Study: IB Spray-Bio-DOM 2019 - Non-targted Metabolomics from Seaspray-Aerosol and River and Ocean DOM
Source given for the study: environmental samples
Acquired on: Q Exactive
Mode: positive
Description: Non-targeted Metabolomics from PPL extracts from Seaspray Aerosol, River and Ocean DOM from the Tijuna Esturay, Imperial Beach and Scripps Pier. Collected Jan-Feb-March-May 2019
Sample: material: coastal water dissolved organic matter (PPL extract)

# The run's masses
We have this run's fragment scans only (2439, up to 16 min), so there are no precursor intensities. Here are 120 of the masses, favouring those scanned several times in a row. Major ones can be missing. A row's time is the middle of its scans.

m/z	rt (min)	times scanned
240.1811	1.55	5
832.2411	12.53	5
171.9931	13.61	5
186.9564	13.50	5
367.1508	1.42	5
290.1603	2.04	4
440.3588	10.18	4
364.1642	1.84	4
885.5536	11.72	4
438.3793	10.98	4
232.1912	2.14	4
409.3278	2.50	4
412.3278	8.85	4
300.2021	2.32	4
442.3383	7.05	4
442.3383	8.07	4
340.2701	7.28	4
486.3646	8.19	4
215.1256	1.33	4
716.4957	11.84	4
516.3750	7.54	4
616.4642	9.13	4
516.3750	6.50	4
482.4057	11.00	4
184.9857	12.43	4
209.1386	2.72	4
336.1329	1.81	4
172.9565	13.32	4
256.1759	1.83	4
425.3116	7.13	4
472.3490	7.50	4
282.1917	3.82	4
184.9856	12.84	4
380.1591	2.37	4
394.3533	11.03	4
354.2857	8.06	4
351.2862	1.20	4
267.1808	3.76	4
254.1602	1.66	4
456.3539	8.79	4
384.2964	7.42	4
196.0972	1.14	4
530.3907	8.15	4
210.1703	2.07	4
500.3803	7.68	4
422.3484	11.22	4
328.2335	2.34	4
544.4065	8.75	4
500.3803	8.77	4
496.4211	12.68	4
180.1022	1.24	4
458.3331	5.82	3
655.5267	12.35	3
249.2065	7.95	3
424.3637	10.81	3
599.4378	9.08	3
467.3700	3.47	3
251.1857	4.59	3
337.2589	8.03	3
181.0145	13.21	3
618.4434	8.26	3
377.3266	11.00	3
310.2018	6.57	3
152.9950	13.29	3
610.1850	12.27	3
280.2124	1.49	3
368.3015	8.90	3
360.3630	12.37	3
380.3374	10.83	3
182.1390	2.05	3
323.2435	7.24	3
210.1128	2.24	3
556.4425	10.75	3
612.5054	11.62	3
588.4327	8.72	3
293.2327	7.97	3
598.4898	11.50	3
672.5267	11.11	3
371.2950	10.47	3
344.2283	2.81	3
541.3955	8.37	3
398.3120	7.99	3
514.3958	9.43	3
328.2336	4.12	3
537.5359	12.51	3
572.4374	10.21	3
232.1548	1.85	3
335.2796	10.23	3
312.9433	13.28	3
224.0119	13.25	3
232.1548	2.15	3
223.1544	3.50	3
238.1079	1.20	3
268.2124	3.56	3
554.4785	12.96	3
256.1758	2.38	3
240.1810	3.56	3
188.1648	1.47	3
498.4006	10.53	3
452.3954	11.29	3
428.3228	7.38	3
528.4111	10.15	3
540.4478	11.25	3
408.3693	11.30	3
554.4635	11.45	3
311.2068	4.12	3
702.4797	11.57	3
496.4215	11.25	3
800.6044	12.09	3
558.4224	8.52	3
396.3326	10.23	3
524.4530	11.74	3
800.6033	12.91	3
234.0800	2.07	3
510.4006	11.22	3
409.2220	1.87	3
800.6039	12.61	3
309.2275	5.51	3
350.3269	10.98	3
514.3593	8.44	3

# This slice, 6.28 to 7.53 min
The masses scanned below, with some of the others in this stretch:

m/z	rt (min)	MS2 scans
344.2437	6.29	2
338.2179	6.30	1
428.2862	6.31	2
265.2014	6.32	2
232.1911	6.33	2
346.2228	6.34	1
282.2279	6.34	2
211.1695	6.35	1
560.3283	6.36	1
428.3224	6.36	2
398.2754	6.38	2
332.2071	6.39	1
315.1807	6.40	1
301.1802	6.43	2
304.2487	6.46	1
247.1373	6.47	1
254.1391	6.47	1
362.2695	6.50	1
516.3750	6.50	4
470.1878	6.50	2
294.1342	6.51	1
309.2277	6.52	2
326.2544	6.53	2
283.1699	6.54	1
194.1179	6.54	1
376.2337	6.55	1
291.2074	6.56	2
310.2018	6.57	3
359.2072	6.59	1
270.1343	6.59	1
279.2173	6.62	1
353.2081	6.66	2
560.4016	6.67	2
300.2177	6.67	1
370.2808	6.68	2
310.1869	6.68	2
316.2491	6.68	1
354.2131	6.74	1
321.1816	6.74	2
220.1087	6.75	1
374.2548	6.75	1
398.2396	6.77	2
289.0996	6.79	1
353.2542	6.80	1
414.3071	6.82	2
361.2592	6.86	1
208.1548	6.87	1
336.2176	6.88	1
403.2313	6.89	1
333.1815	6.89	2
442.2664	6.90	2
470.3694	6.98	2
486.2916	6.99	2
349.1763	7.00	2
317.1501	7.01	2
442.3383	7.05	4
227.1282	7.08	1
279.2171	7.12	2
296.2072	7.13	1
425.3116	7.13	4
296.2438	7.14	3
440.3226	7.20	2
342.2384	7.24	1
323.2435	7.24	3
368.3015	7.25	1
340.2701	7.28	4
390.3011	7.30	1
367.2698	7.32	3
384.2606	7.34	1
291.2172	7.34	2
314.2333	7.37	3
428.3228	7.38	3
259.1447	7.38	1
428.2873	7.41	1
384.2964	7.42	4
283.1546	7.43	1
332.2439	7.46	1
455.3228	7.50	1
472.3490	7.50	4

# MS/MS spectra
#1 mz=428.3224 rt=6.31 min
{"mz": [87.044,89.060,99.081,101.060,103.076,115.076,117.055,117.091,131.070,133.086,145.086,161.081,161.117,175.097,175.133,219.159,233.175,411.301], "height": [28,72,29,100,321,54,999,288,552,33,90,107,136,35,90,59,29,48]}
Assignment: C20H46NO8+; most likely C20H42O8 as [M+NH4]+. No structure assigned. (p = 0.82).
Peaks:
89.060 = C4H9O2+
101.060 = C5H9O2+
103.076 = C5H11O2+
115.076 = C6H11O2+
117.055 = C5H9O3+
117.091 = C6H13O2+
131.070 = C6H11O3+
145.086 = C7H13O3+
161.081 = C7H13O4+
161.117 = C8H17O3+
175.133 = C9H19O3+
219.159 = C11H23O4+

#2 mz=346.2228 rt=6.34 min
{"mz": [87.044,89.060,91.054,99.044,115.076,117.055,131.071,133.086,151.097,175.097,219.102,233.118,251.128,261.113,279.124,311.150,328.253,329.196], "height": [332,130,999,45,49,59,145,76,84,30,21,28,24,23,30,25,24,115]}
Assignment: Tentatively OCCOCCOCCOCCOCCOCc1ccccc1 (C17H28O6, [M+NH4]+). (p = 0.66).
Peaks:
87.044 = C4H7O2+
89.060 = C4H9O2+
91.054 = C7H7+
99.044 = C5H7O2+
115.076 = C6H11O2+
117.055 = C5H9O3+
131.071 = C6H11O3+
133.086 = C6H13O3+
151.097 = C6H15O4+ loss of C11H17NO2
329.196 = C17H29O6+ loss of NH3
Ranked candidates for C17H28O6 [M+NH4]+:
OCCOCCOCCOCCOCCOCc1ccccc1, p=66%
something else, p=34%

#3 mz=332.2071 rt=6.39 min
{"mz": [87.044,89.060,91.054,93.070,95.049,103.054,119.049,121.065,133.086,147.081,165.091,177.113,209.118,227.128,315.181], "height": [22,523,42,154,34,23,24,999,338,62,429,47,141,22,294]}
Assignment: [M+NH4]+ of C16H26O6, probably 2-[2-[2-[2-(2-phenoxyethoxy)ethoxy]ethoxy]ethoxy]ethanol, OCCOCCOCCOCCOCCOc1ccccc1. (p = 0.76). Likely class: Phenol ethers.
Peaks:
89.060 = C4H9O2+ (piece *CCOCCO)
91.054 = C7H7+
93.070 = C7H9+
121.065 = C8H9O+ (piece *CCOc1ccccc1)
133.086 = C6H13O3+ (piece *CCOCCOCCO)
147.081 = C10H11O+
165.091 = C10H13O2+ (piece *CCOCCOc1ccccc1)
177.113 = C8H17O4+ (piece *CCOCCOCCOCCO)
315.181 = C16H27O6+ loss of NH3
Ranked candidates for C16H26O6 [M+NH4]+:
2-[2-[2-[2-(2-phenoxyethoxy)ethoxy]ethoxy]ethoxy]ethanol, OCCOCCOCCOCCOCCOc1ccccc1, p=76%
something else, p=24%

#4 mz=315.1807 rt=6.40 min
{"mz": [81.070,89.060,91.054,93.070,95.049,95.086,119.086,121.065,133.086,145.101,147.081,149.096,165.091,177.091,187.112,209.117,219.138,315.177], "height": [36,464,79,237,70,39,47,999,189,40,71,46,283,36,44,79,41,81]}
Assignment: Appears at about the same time as scan 3, and together they fit one molecule, C16H26O6, as [M+NH4]+ there and [M+H]+ here. That would make the ion C16H27O6+.
Peaks:
89.060 = C4H9O2+
91.054 = C7H7+
93.070 = C7H9+
95.049 = C6H7O+
119.086 = C9H11+ loss of C7H16O6
121.065 = C8H9O+ loss of C8H18O5
133.086 = C6H13O3+ loss of C10H14O3
147.081 = C10H11O+
149.096 = C10H13O+ loss of C6H14O5
165.091 = C10H13O2+ loss of C6H14O4
187.112 = C13H15O+
209.117 = C12H17O3+ loss of C4H10O3
219.138 = C14H19O2+
315.177 = precursor

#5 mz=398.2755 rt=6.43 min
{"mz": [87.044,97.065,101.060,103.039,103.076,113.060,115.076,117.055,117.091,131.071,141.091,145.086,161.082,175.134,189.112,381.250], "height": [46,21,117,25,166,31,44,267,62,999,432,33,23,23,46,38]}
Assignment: C18H40NO8+; most likely C18H36O8 as [M+NH4]+. No structure assigned. (p = 0.97).
Peaks:
87.044 = C4H7O2+
101.060 = C5H9O2+
103.076 = C5H11O2+
115.076 = C6H11O2+
117.055 = C5H9O3+
117.091 = C6H13O2+
131.071 = C6H11O3+
141.091 = C8H13O2+
189.112 = C9H17O4+

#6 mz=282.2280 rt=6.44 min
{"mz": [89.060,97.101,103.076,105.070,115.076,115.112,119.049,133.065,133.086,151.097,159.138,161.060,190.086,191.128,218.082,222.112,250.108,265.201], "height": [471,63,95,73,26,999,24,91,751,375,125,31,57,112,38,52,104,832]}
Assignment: C13H32NO5+; most likely C13H28O5 as [M+NH4]+. No structure assigned. (p = 1.00).
Peaks:
89.060 = C4H9O2+
97.101 = C7H13+
103.076 = C5H11O2+
105.070 = C8H9+
115.112 = C7H15O+
133.086 = C6H13O3+
151.097 = C6H15O4+ loss of C7H17NO
265.201 = C13H29O5+ loss of NH3

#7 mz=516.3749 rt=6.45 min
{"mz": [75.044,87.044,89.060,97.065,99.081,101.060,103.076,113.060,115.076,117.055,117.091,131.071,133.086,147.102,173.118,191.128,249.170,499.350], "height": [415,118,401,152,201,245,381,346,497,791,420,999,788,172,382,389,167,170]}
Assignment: C24H54NO10+; most likely C24H50O10 as [M+NH4]+. No structure assigned. (p = 0.95).
Peaks:
75.044 = C3H7O2+
87.044 = C4H7O2+
89.060 = C4H9O2+
97.065 = C6H9O+
99.081 = C6H11O+
101.060 = C5H9O2+
103.076 = C5H11O2+
113.060 = C6H9O2+
115.076 = C6H11O2+
117.055 = C5H9O3+
117.091 = C6H13O2+
131.071 = C6H11O3+
133.086 = C6H13O3+
147.102 = C7H15O3+
173.118 = C9H17O3+
191.128 = C9H19O4+
249.170 = C12H25O5+
499.350 = C24H51O10+ loss of NH3

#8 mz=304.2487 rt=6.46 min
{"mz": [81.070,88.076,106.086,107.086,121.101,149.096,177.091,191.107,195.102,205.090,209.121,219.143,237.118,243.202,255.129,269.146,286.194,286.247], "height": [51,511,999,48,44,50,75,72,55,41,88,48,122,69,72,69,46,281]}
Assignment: C16H34NO4+; most likely C16H33NO4 as [M+H]+. No structure assigned. This scan alone may not settle the call. (p = 0.93).
Peaks:
81.070 = C6H9+
88.076 = C4H10NO+
106.086 = C4H12NO2+ loss of C12H22O2
107.086 = C8H11+
121.101 = C9H13+
149.096 = C10H13O+
Ranked candidates for C16H33NO4 [M+H]+:
O=C(CCCCCCCCCCCO)N(CCO)CCO (in silico), p=10%
O=C(CCCCCCCCCCCO)OCCNCCO (in silico), p=3%
something else, p=87%

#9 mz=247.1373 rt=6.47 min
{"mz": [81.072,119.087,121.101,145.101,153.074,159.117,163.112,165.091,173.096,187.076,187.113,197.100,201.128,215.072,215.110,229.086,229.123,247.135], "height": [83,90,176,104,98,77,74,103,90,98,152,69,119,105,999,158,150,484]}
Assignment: C12H23O3S+; most likely C12H22O3S as [M+H]+. No structure assigned. (p = 0.71).
Peaks:
121.101 = C9H13+
145.101 = C11H13+
153.074 = C9H13S+
159.117 = C12H15+
163.112 = C11H15O+
165.091 = C10H13O2+
197.100 = C11H17OS+
215.110 = C11H19O2S+ loss of CH4O
247.135 = precursor

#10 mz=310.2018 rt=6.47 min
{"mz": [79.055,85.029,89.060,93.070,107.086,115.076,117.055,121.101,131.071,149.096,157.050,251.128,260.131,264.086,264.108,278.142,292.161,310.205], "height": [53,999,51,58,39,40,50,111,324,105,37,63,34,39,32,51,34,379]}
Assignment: Lipid: CAR 10:3 (C17H27NO4, [M+H]+). Double-bond position and branching are not determined.
Peaks:
79.055 = C6H7+
85.029 = C4H5O2+
93.070 = C7H9+
115.076 = C6H11O2+ loss of C11H17NO2
117.055 = C5H9O3+ loss of C12H19NO
121.101 = C9H13+ loss of C8H15NO4
131.071 = C6H11O3+ loss of C11H17NO
149.096 = C10H13O+ loss of C7H15NO3
251.128 = C14H19O4+ loss of C3H9N
310.205 = precursor

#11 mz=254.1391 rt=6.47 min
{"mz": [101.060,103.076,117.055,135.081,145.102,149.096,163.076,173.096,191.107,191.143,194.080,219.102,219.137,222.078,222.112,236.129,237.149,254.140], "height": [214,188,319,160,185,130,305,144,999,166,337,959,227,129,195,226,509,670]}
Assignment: The ion is C13H20NO4+. (p = 1.00).
Peaks:
101.060 = C5H9O2+ loss of C8H11NO2
103.076 = C5H11O2+ loss of C8H9NO2
117.055 = C5H9O3+ loss of C8H11NO
135.081 = C9H11O+ loss of C4H9NO3
145.102 = C11H13+ loss of C2H7NO4
149.096 = C10H13O+ loss of C3H7NO3
163.076 = C10H11O2+ loss of C3H9NO2
173.096 = C12H13O+
191.107 = C12H15O2+ loss of CH5NO2
219.102 = C13H15O3+ loss of H2O + NH3
222.112 = C12H16NO3+ loss of CH4O
236.129 = C13H18NO3+ loss of H2O
254.140 = precursor

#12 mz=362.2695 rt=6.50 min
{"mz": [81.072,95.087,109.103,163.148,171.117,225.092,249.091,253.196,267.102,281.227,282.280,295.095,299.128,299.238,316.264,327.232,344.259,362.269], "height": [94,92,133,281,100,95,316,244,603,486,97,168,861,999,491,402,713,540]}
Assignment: The ion is C22H36NO3+. (p = 0.99).
Peaks:
163.148 = C12H19+ loss of C10H17NO3
171.117 = C13H15+ loss of C9H21NO3
253.196 = C19H25+
281.227 = C21H29+
299.238 = C21H31O+ loss of CH5NO2
316.264 = C21H34NO+ loss of CH2O2
327.232 = C22H31O2+ loss of H2O + NH3
344.259 = C22H34NO2+ loss of H2O
362.269 = precursor

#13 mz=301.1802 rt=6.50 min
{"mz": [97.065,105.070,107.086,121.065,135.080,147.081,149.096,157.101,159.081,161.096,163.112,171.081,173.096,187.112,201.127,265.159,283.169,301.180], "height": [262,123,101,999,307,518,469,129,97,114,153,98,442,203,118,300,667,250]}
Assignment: C19H25O3+; most likely C19H24O3 as [M+H]+. No structure assigned. (p = 0.98). Likely class: Steroids and steroid derivatives.
Peaks:
97.065 = C6H9O+
105.070 = C8H9+ loss of C11H16O3
107.086 = C8H11+ loss of C11H14O3
121.065 = C8H9O+ loss of C11H16O2
135.080 = C9H11O+ loss of C10H14O2
147.081 = C10H11O+ loss of C9H14O2
149.096 = C10H13O+ loss of C9H12O2
157.101 = C12H13+ loss of C7H12O3
159.081 = C11H11O+ loss of C8H14O2
161.096 = C11H13O+ loss of C8H12O2
163.112 = C11H15O+ loss of C8H10O2
171.081 = C12H11O+ loss of C7H14O2
173.096 = C12H13O+ loss of C7H12O2
187.112 = C13H15O+ loss of C6H10O2
201.127 = C14H17O+ loss of C5H8O2
265.159 = C19H21O+ loss of 2 H2O
283.169 = C19H23O2+ loss of H2O
301.180 = precursor
Ranked candidates for C19H24O3 [M+H]+:
CC12C=CC(=O)C=C1CCC1C2C(O)CC2(C)C(=O)CCC12, p=15%
CC12C=CC(=O)CC1=CC(O)C1C2CCC2(C)C(=O)CCC12, p=4%
CC12C=CC(=O)C=C1CCC1C2CC(O)C2(C)C(=O)CCC12, p=3%
14-Hydroxyandrosta-1,4-diene-3,17-dione, CC12C=CC(=O)C=C1CCC1C2CCC2(C)C(=O)CCC12O, p=3%
something else, p=75%

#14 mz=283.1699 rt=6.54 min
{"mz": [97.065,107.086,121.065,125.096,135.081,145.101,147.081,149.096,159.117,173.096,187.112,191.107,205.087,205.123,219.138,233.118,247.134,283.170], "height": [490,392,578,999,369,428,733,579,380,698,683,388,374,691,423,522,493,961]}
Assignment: The ion is C19H23O2+. (p = 1.00).
Peaks:
97.065 = C6H9O+ loss of C13H14O
107.086 = C8H11+ loss of C11H12O2
121.065 = C8H9O+ loss of C11H14O
125.096 = C8H13O+ loss of C11H10O
135.081 = C9H11O+ loss of C10H12O
145.101 = C11H13+ loss of C8H10O2
147.081 = C10H11O+ loss of C9H12O
149.096 = C10H13O+ loss of C9H10O
159.117 = C12H15+ loss of C7H8O2
173.096 = C12H13O+ loss of C7H10O
187.112 = C13H15O+ loss of C6H8O
191.107 = C12H15O2+ loss of C7H8
205.123 = C13H17O2+ loss of C6H6
219.138 = C14H19O2+ loss of C5H4
283.170 = precursor
Ranked candidates for C19H22O2 [M+H]+:
CC12C=CC(=O)C=C1CCC1C2=CCC2(C)C(=O)CCC12, p=19%
something else, p=81%

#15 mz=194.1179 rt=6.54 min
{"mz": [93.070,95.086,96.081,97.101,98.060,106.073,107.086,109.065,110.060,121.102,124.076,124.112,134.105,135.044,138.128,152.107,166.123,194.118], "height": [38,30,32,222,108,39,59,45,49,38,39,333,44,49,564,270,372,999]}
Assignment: The ion is C11H16NO2+. (p = 0.92).
Peaks:
93.070 = C7H9+ loss of C4H7NO2
95.086 = C7H11+ loss of C4H5NO2
96.081 = C6H10N+ loss of C5H6O2
97.101 = C7H13+ loss of C4H3NO2
98.060 = C5H8NO+ loss of C6H8O
107.086 = C8H11+ loss of C3H5NO2
109.065 = C7H9O+ loss of C4H7NO
110.060 = C6H8NO+ loss of C5H8O
121.102 = C9H13+ loss of C2H3NO2
124.076 = C7H10NO+ loss of C4H6O
124.112 = C8H14N+ loss of C3H2O2
135.044 = C8H7O2+ loss of C3H9N
138.128 = C9H16N+ loss of C2O2
152.107 = C9H14NO+ loss of C2H2O
166.123 = C10H16NO+ loss of CO
194.118 = precursor

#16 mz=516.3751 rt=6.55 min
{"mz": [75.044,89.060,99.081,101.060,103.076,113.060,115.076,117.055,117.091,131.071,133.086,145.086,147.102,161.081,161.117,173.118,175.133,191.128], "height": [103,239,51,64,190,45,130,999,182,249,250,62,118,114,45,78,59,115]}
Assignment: C24H54NO10+; most likely C24H50O10 as [M+NH4]+. No structure assigned. (p = 0.95).
Peaks:
75.044 = C3H7O2+
89.060 = C4H9O2+
99.081 = C6H11O+
101.060 = C5H9O2+
103.076 = C5H11O2+
113.060 = C6H9O2+
115.076 = C6H11O2+
117.055 = C5H9O3+
117.091 = C6H13O2+
131.071 = C6H11O3+
133.086 = C6H13O3+
145.086 = C7H13O3+
147.102 = C7H15O3+
161.081 = C7H13O4+
161.117 = C8H17O3+
173.118 = C9H17O3+
175.133 = C9H19O3+
191.128 = C9H19O4+

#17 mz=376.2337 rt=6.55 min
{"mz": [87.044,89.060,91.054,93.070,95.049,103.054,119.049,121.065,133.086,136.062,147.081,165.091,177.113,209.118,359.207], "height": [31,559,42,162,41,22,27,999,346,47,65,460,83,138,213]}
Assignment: [M+NH4]+ of C18H30O7, probably OCCOCCOCCOCCOCCOCCOc1ccccc1. (p = 0.78).
Peaks:
89.060 = C4H9O2+ (piece *CCOCCO)
91.054 = C7H7+
93.070 = C7H9+
95.049 = C6H7O+ (piece *Oc1ccccc1)
121.065 = C8H9O+ (piece *CCOc1ccccc1)
133.086 = C6H13O3+ (piece *CCOCCOCCO)
147.081 = C10H11O+
165.091 = C10H13O2+ (piece *CCOCCOc1ccccc1)
177.113 = C8H17O4+ (piece *CCOCCOCCOCCO)
359.207 = C18H31O7+ loss of NH3
Ranked candidates for C18H30O7 [M+NH4]+:
OCCOCCOCCOCCOCCOCCOc1ccccc1, p=78%
something else, p=22%

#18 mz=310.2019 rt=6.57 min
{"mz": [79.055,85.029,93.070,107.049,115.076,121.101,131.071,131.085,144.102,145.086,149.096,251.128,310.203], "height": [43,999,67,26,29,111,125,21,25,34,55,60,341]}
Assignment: acylcarnitine; CAR 10:3; C17H27NO4; [M+H]+.
Peaks:
79.055 = C6H7+
85.029 = C4H5O2+
93.070 = C7H9+
121.101 = C9H13+ loss of C8H15NO4
131.071 = C6H11O3+ loss of C11H17NO
149.096 = C10H13O+ loss of C7H15NO3
251.128 = C14H19O4+ loss of C3H9N
310.203 = precursor

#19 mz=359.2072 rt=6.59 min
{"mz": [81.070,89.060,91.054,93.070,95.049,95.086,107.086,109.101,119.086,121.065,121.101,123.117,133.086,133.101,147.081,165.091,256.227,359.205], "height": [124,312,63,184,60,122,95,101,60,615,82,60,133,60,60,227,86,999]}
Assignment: Elutes with scan 17, and the two masses fit one molecule, C18H30O7, as [M+NH4]+ there and [M+H]+ here. That would make the ion C18H31O7+.
Peaks:
81.070 = C6H9+
89.060 = C4H9O2+
91.054 = C7H7+
93.070 = C7H9+
95.049 = C6H7O+
95.086 = C7H11+
107.086 = C8H11+
109.101 = C8H13+
119.086 = C9H11+
121.065 = C8H9O+
121.101 = C9H13+
123.117 = C9H15+
133.086 = C6H13O3+
133.101 = C10H13+
147.081 = C10H11O+
165.091 = C10H13O2+ loss of C8H18O5
359.205 = precursor
Ranked candidates for C18H30O7 [M+H]+:
OCCOCCOCCOCCOCCOCCOc1ccccc1, p=44%
O=C1CCC2C1CC1OCCOCCOCCOCCOCCOC12, p=3%
something else, p=53%

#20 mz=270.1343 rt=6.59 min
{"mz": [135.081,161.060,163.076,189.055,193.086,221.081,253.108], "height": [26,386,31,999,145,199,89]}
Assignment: C13H20NO5+; most likely C13H16O5 as [M+NH4]+. No structure assigned. (p = 0.99).
Peaks:
161.060 = C10H9O2+
189.055 = C11H9O3+
193.086 = C11H13O3+ loss of C2H7NO2
221.081 = C12H13O4+
253.108 = C13H17O5+ loss of NH3
Ranked candidates for C13H16O5 [M+NH4]+:
dimethyl 2-[(3-methoxyphenyl)methyl]propanedioate, COC(=O)C(Cc1cccc(OC)c1)C(=O)OC, p=48%
something else, p=52%

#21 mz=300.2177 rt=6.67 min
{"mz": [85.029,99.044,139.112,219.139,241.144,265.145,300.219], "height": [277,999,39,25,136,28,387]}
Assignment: The ion is C16H30NO4+. (p = 1.00). Likely class: Fatty Acyls.
Peaks:
85.029 = C4H5O2+
99.044 = C5H7O2+
241.144 = C13H21O4+ loss of C3H9N
300.219 = precursor

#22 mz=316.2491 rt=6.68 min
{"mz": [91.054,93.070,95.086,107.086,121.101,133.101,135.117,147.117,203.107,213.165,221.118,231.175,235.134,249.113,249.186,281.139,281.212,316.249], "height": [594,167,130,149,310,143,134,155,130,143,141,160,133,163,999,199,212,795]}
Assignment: C17H34NO4+; most likely C17H30O4 as [M+NH4]+. No structure assigned. (p = 0.94).
Peaks:
91.054 = C7H7+
93.070 = C7H9+
95.086 = C7H11+
107.086 = C8H11+
121.101 = C9H13+
133.101 = C10H13+
135.117 = C10H15+
147.117 = C11H15+
213.165 = C16H21+
231.175 = C16H23O+
249.186 = C16H25O2+
281.212 = C17H29O3+ loss of H2O + NH3
316.249 = precursor

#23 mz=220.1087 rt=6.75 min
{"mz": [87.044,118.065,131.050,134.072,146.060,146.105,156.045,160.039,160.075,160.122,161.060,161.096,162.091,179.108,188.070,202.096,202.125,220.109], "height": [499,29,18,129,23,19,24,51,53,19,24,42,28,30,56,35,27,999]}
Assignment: C11H14N3O2+; most likely C11H13N3O2 as [M+H]+. No structure assigned. (p = 0.95).
Peaks:
87.044 = C4H7O2+ loss of C7H7N3
118.065 = C8H8N+ loss of C3H6N2O2
134.072 = C7H8N3+ loss of C4H6O2
146.060 = C9H8NO+ loss of C2H6N2O
156.045 = C10H6NO+
160.039 = C9H6NO2+ loss of C2H8N2
160.075 = C10H10NO+ loss of CH4N2O
161.060 = C10H9O2+ loss of CH5N3
162.091 = C10H12NO+ loss of CH2N2O
220.109 = precursor

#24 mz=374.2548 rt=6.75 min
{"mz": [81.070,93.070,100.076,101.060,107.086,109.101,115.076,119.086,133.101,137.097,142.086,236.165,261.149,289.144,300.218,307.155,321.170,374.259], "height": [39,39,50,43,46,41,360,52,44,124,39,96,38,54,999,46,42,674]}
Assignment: Tentative formulas, best first: C19H36NO6+ 0.51. Under C19H36NO6+: assigned ions: 300.218 C16H30NO4+, 137.097 C9H13O+, 133.101 C10H13+, 119.086 C9H11+, 115.076 C6H11O2+, 109.101 C8H13+, 107.086 C8H11+, 101.060 C5H9O2+, 100.076 C5H10NO+.

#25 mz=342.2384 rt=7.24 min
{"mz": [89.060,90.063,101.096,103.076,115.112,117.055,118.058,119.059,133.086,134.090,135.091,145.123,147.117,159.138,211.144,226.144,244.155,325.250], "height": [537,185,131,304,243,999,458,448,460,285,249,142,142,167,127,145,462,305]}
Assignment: Small ions: 159.138 C9H19O2+, 147.117 C11H15+, 145.123 C8H17O2+, 133.086 C6H13O3+, 117.055 C5H9O3+, 115.112 C7H15O+, 103.076 C5H11O2+, 101.096 C6H13O+, 89.060 C4H9O2+. Possible markers: 133.086 (polyethylene glycol unit), 89.060 (polyethylene glycol unit). Tentative formulas, best first: C17H32N3O4+ 0.17.

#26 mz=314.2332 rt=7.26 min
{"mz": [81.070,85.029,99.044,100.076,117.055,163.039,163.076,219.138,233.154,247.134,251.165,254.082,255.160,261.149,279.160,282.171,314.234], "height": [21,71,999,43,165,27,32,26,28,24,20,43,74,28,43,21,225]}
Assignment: The ion is C17H32NO4+. (p = 1.00).
Peaks:
85.029 = C4H5O2+
99.044 = C5H7O2+
100.076 = C5H10NO+
117.055 = C5H9O3+ loss of C12H23NO
255.160 = C14H23O4+ loss of C3H9N
314.234 = precursor

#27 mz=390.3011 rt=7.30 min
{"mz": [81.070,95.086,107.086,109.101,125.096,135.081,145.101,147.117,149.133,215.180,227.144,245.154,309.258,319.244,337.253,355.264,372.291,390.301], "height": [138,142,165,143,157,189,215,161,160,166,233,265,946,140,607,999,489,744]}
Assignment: The ion is C24H40NO3+. (p = 0.98). Likely class: Steroids and steroid derivatives.
Peaks:
81.070 = C6H9+
95.086 = C7H11+
107.086 = C8H11+
109.101 = C8H13+
125.096 = C8H13O+
135.081 = C9H11O+
145.101 = C11H13+
147.117 = C11H15+
149.133 = C11H17+
215.180 = C16H23+ loss of C8H17NO3
245.154 = C16H21O2+ loss of C8H19NO
309.258 = C23H33+
319.244 = C24H31+
337.253 = C24H33O+ loss of 2 H2O + NH3
355.264 = C24H35O2+ loss of H2O + NH3
372.291 = C24H38NO2+ loss of H2O
390.301 = precursor

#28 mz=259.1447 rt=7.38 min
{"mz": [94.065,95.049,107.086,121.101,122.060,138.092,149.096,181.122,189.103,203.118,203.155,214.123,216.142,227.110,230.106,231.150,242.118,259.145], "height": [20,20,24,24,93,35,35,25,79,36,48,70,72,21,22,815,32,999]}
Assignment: The ion is C15H19N2O2+. (p = 0.99).
Peaks:
122.060 = C7H8NO+ loss of C8H11NO
138.092 = C8H12NO+ loss of C7H7NO
149.096 = C10H13O+ loss of C5H6N2O
189.103 = C11H13N2O+ loss of C4H6O
203.118 = C12H15N2O+ loss of C3H4O
203.155 = C13H19N2+ loss of C2O2
214.123 = C14H16NO+ loss of CH3NO
231.150 = C14H19N2O+ loss of CO
259.145 = precursor

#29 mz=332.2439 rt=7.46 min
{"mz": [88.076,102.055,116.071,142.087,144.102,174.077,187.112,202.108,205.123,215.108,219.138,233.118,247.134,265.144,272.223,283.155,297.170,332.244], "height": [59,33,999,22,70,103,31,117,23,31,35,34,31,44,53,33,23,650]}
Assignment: Best ion formula, uncertain: C17H34NO5+. (p = 0.85).
Peaks:
88.076 = C4H10NO+
116.071 = C5H10NO2+
144.102 = C7H14NO2+ loss of C10H20O3
174.077 = C7H12NO4+ loss of C10H22O
202.108 = C9H16NO4+ loss of C8H18O
272.223 = C15H30NO3+ loss of C2H4O2
332.244 = precursor
Ranked candidates for C17H33NO5 [M+H]+:
3-[2-carboxyethyl(3-octoxypropyl)amino]propanoic acid, CCCCCCCCOCCCN(CCC(=O)O)CCC(=O)O, p=11%
something else, p=89%

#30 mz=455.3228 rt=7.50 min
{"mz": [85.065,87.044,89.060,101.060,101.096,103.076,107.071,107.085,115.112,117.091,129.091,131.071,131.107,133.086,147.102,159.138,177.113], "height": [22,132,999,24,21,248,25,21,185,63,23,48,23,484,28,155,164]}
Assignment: The ion is C22H47O9+. (p = 1.00).
Peaks:
87.044 = C4H7O2+
89.060 = C4H9O2+
103.076 = C5H11O2+
115.112 = C7H15O+
117.091 = C6H13O2+
131.071 = C6H11O3+
133.086 = C6H13O3+
159.138 = C9H19O2+
177.113 = C8H17O4+

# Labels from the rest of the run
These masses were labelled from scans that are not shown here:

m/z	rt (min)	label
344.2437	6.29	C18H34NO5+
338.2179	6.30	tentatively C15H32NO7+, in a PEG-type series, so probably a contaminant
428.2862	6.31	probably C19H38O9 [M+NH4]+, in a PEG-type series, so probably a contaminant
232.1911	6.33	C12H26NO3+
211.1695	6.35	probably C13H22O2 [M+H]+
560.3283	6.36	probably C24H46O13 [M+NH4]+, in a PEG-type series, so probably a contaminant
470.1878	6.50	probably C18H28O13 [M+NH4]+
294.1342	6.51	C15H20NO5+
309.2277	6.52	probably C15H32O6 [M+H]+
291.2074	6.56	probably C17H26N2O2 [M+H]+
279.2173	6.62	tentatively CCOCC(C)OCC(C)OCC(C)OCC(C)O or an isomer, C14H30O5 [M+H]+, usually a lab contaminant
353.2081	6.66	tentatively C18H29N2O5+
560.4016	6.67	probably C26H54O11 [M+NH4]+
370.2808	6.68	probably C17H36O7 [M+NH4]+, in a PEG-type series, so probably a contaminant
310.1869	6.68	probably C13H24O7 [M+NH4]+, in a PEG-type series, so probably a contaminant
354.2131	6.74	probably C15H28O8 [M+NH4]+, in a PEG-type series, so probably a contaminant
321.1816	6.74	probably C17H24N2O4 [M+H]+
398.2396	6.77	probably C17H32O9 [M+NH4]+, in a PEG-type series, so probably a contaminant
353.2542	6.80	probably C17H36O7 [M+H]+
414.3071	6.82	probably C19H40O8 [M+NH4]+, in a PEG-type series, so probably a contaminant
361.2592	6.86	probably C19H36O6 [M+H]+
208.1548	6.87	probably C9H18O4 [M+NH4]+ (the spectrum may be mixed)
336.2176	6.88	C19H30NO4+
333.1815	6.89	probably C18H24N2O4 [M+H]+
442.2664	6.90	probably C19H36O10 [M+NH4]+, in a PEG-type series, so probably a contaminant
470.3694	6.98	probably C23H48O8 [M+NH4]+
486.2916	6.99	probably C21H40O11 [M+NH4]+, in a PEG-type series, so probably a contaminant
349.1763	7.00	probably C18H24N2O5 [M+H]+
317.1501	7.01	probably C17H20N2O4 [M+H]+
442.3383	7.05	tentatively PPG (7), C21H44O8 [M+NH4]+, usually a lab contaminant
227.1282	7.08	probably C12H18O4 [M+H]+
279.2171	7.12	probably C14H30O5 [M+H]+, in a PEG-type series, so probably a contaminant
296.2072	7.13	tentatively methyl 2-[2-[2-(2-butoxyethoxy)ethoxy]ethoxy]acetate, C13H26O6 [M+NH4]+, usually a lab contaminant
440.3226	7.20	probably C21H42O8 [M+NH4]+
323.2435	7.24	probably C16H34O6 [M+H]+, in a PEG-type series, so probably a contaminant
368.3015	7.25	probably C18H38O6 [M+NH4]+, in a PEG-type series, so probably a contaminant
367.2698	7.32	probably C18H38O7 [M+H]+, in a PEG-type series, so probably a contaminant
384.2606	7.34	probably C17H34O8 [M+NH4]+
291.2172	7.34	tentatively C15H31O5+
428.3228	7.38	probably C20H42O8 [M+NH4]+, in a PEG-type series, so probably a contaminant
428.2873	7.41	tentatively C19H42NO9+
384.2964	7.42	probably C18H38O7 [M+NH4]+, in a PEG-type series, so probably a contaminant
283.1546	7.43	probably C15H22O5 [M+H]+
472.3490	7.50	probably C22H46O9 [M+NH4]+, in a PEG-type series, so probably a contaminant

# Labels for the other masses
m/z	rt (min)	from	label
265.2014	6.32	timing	probably [M+H]+ of the molecule that gives 282.2279 (C13H28O5), in a PEG-type series, so probably a contaminant
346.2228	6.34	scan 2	tentatively OCCOCCOCCOCCOCCOCc1ccccc1, C17H28O6 [M+NH4]+, usually a lab contaminant
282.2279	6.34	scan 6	probably C13H28O5 [M+NH4]+, in a PEG-type series, so probably a contaminant
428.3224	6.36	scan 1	probably C20H42O8 [M+NH4]+
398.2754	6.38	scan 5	probably C18H36O8 [M+NH4]+
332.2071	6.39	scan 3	likely 2-[2-[2-[2-(2-phenoxyethoxy)ethoxy]ethoxy]ethoxy]ethanol, C16H26O6 [M+NH4]+, usually a lab contaminant
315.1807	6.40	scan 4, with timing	probably [M+H]+ of the molecule that gives 332.2071 (C16H26O6), usually a lab contaminant
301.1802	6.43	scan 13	probably C19H24O3 [M+H]+
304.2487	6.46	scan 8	probably C16H33NO4 [M+H]+
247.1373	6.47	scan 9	probably C12H22O3S [M+H]+
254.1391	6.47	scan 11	C13H20NO4+
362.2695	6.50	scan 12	C22H36NO3+
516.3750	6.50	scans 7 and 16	probably C24H50O10 [M+NH4]+
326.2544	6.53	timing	probably [M+NH4]+ of the molecule that gives 309.2277 (C15H32O6)
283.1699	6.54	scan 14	C19H23O2+
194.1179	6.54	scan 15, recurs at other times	C11H16NO2+ (perhaps background, or a peak's tail)
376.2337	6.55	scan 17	likely OCCOCCOCCOCCOCCOCCOc1ccccc1, C18H30O7 [M+NH4]+, usually a lab contaminant
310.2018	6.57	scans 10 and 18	CAR 10:3, C17H27NO4 [M+H]+
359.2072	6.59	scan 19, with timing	probably [M+H]+ of the molecule that gives 376.2337 (likely OCCOCCOCCOCCOCCOCCOc1ccccc1), usually a lab contaminant
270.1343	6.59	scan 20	probably C13H16O5 [M+NH4]+
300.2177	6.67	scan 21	C16H30NO4+
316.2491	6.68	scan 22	probably C17H30O4 [M+NH4]+
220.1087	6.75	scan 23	probably C11H13N3O2 [M+H]+
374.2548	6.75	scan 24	no label
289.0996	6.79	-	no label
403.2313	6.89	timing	probably [2M+Na]+ of the molecule that gives 208.1548 (C9H18O4)
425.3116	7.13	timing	probably [M+H]+ of the molecule that gives 442.3383 (tentatively PPG (7)), usually a lab contaminant
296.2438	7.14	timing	probably [M+NH4]+ of the molecule that gives 279.2171 (C14H30O5), in a PEG-type series, so probably a contaminant
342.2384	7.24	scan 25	no label
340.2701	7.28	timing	probably [M+NH4]+ of the molecule that gives 323.2435 (C16H34O6), in a PEG-type series, so probably a contaminant
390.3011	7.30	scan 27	C24H40NO3+
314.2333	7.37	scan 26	C17H32NO4+
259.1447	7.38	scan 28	C15H19N2O2+
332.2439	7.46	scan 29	tentatively C17H34NO5+
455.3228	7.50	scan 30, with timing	probably [M+H]+ of the molecule that gives 472.3490 (C22H46O9), in a PEG-type series, so probably a contaminant

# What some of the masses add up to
- At 6.34 min, 2 masses probably come from one molecule, C13H28O5, in a PEG-type series, so probably a contaminant: 282.2279 [M+NH4]+ and 265.2014 [M+H]+.
- At 6.39 min, 2 masses probably come from one molecule, likely 2-[2-[2-[2-(2-phenoxyethoxy)ethoxy]ethoxy]ethoxy]ethanol (C16H26O6), usually a lab contaminant: 332.2071 [M+NH4]+ and 315.1807 [M+H]+.
- At 6.52 min, 2 masses probably come from one molecule, C15H32O6: 309.2277 [M+H]+ and 326.2544 [M+NH4]+.
- At 6.55 min, 2 masses probably come from one molecule, likely OCCOCCOCCOCCOCCOCCOc1ccccc1 (C18H30O7), usually a lab contaminant: 376.2337 [M+NH4]+ and 359.2072 [M+H]+.
- At 6.87 min, 2 masses probably come from one molecule, C9H18O4: 208.1548 [M+NH4]+ and 403.2313 [2M+Na]+.
- At 7.05 min, 2 masses probably come from one molecule, tentatively PPG (7) (C21H44O8), usually a lab contaminant: 442.3383 [M+NH4]+ and 425.3116 [M+H]+.
- At 7.12 min, 2 masses probably come from one molecule, C14H30O5, in a PEG-type series, so probably a contaminant: 279.2171 [M+H]+ and 296.2438 [M+NH4]+.
- At 7.24 min, 2 masses probably come from one molecule, C16H34O6, in a PEG-type series, so probably a contaminant: 323.2435 [M+H]+ and 340.2701 [M+NH4]+.
- At 7.50 min, 2 masses probably come from one molecule, C22H46O9, in a PEG-type series, so probably a contaminant: 472.3490 [M+NH4]+ and 455.3228 [M+H]+.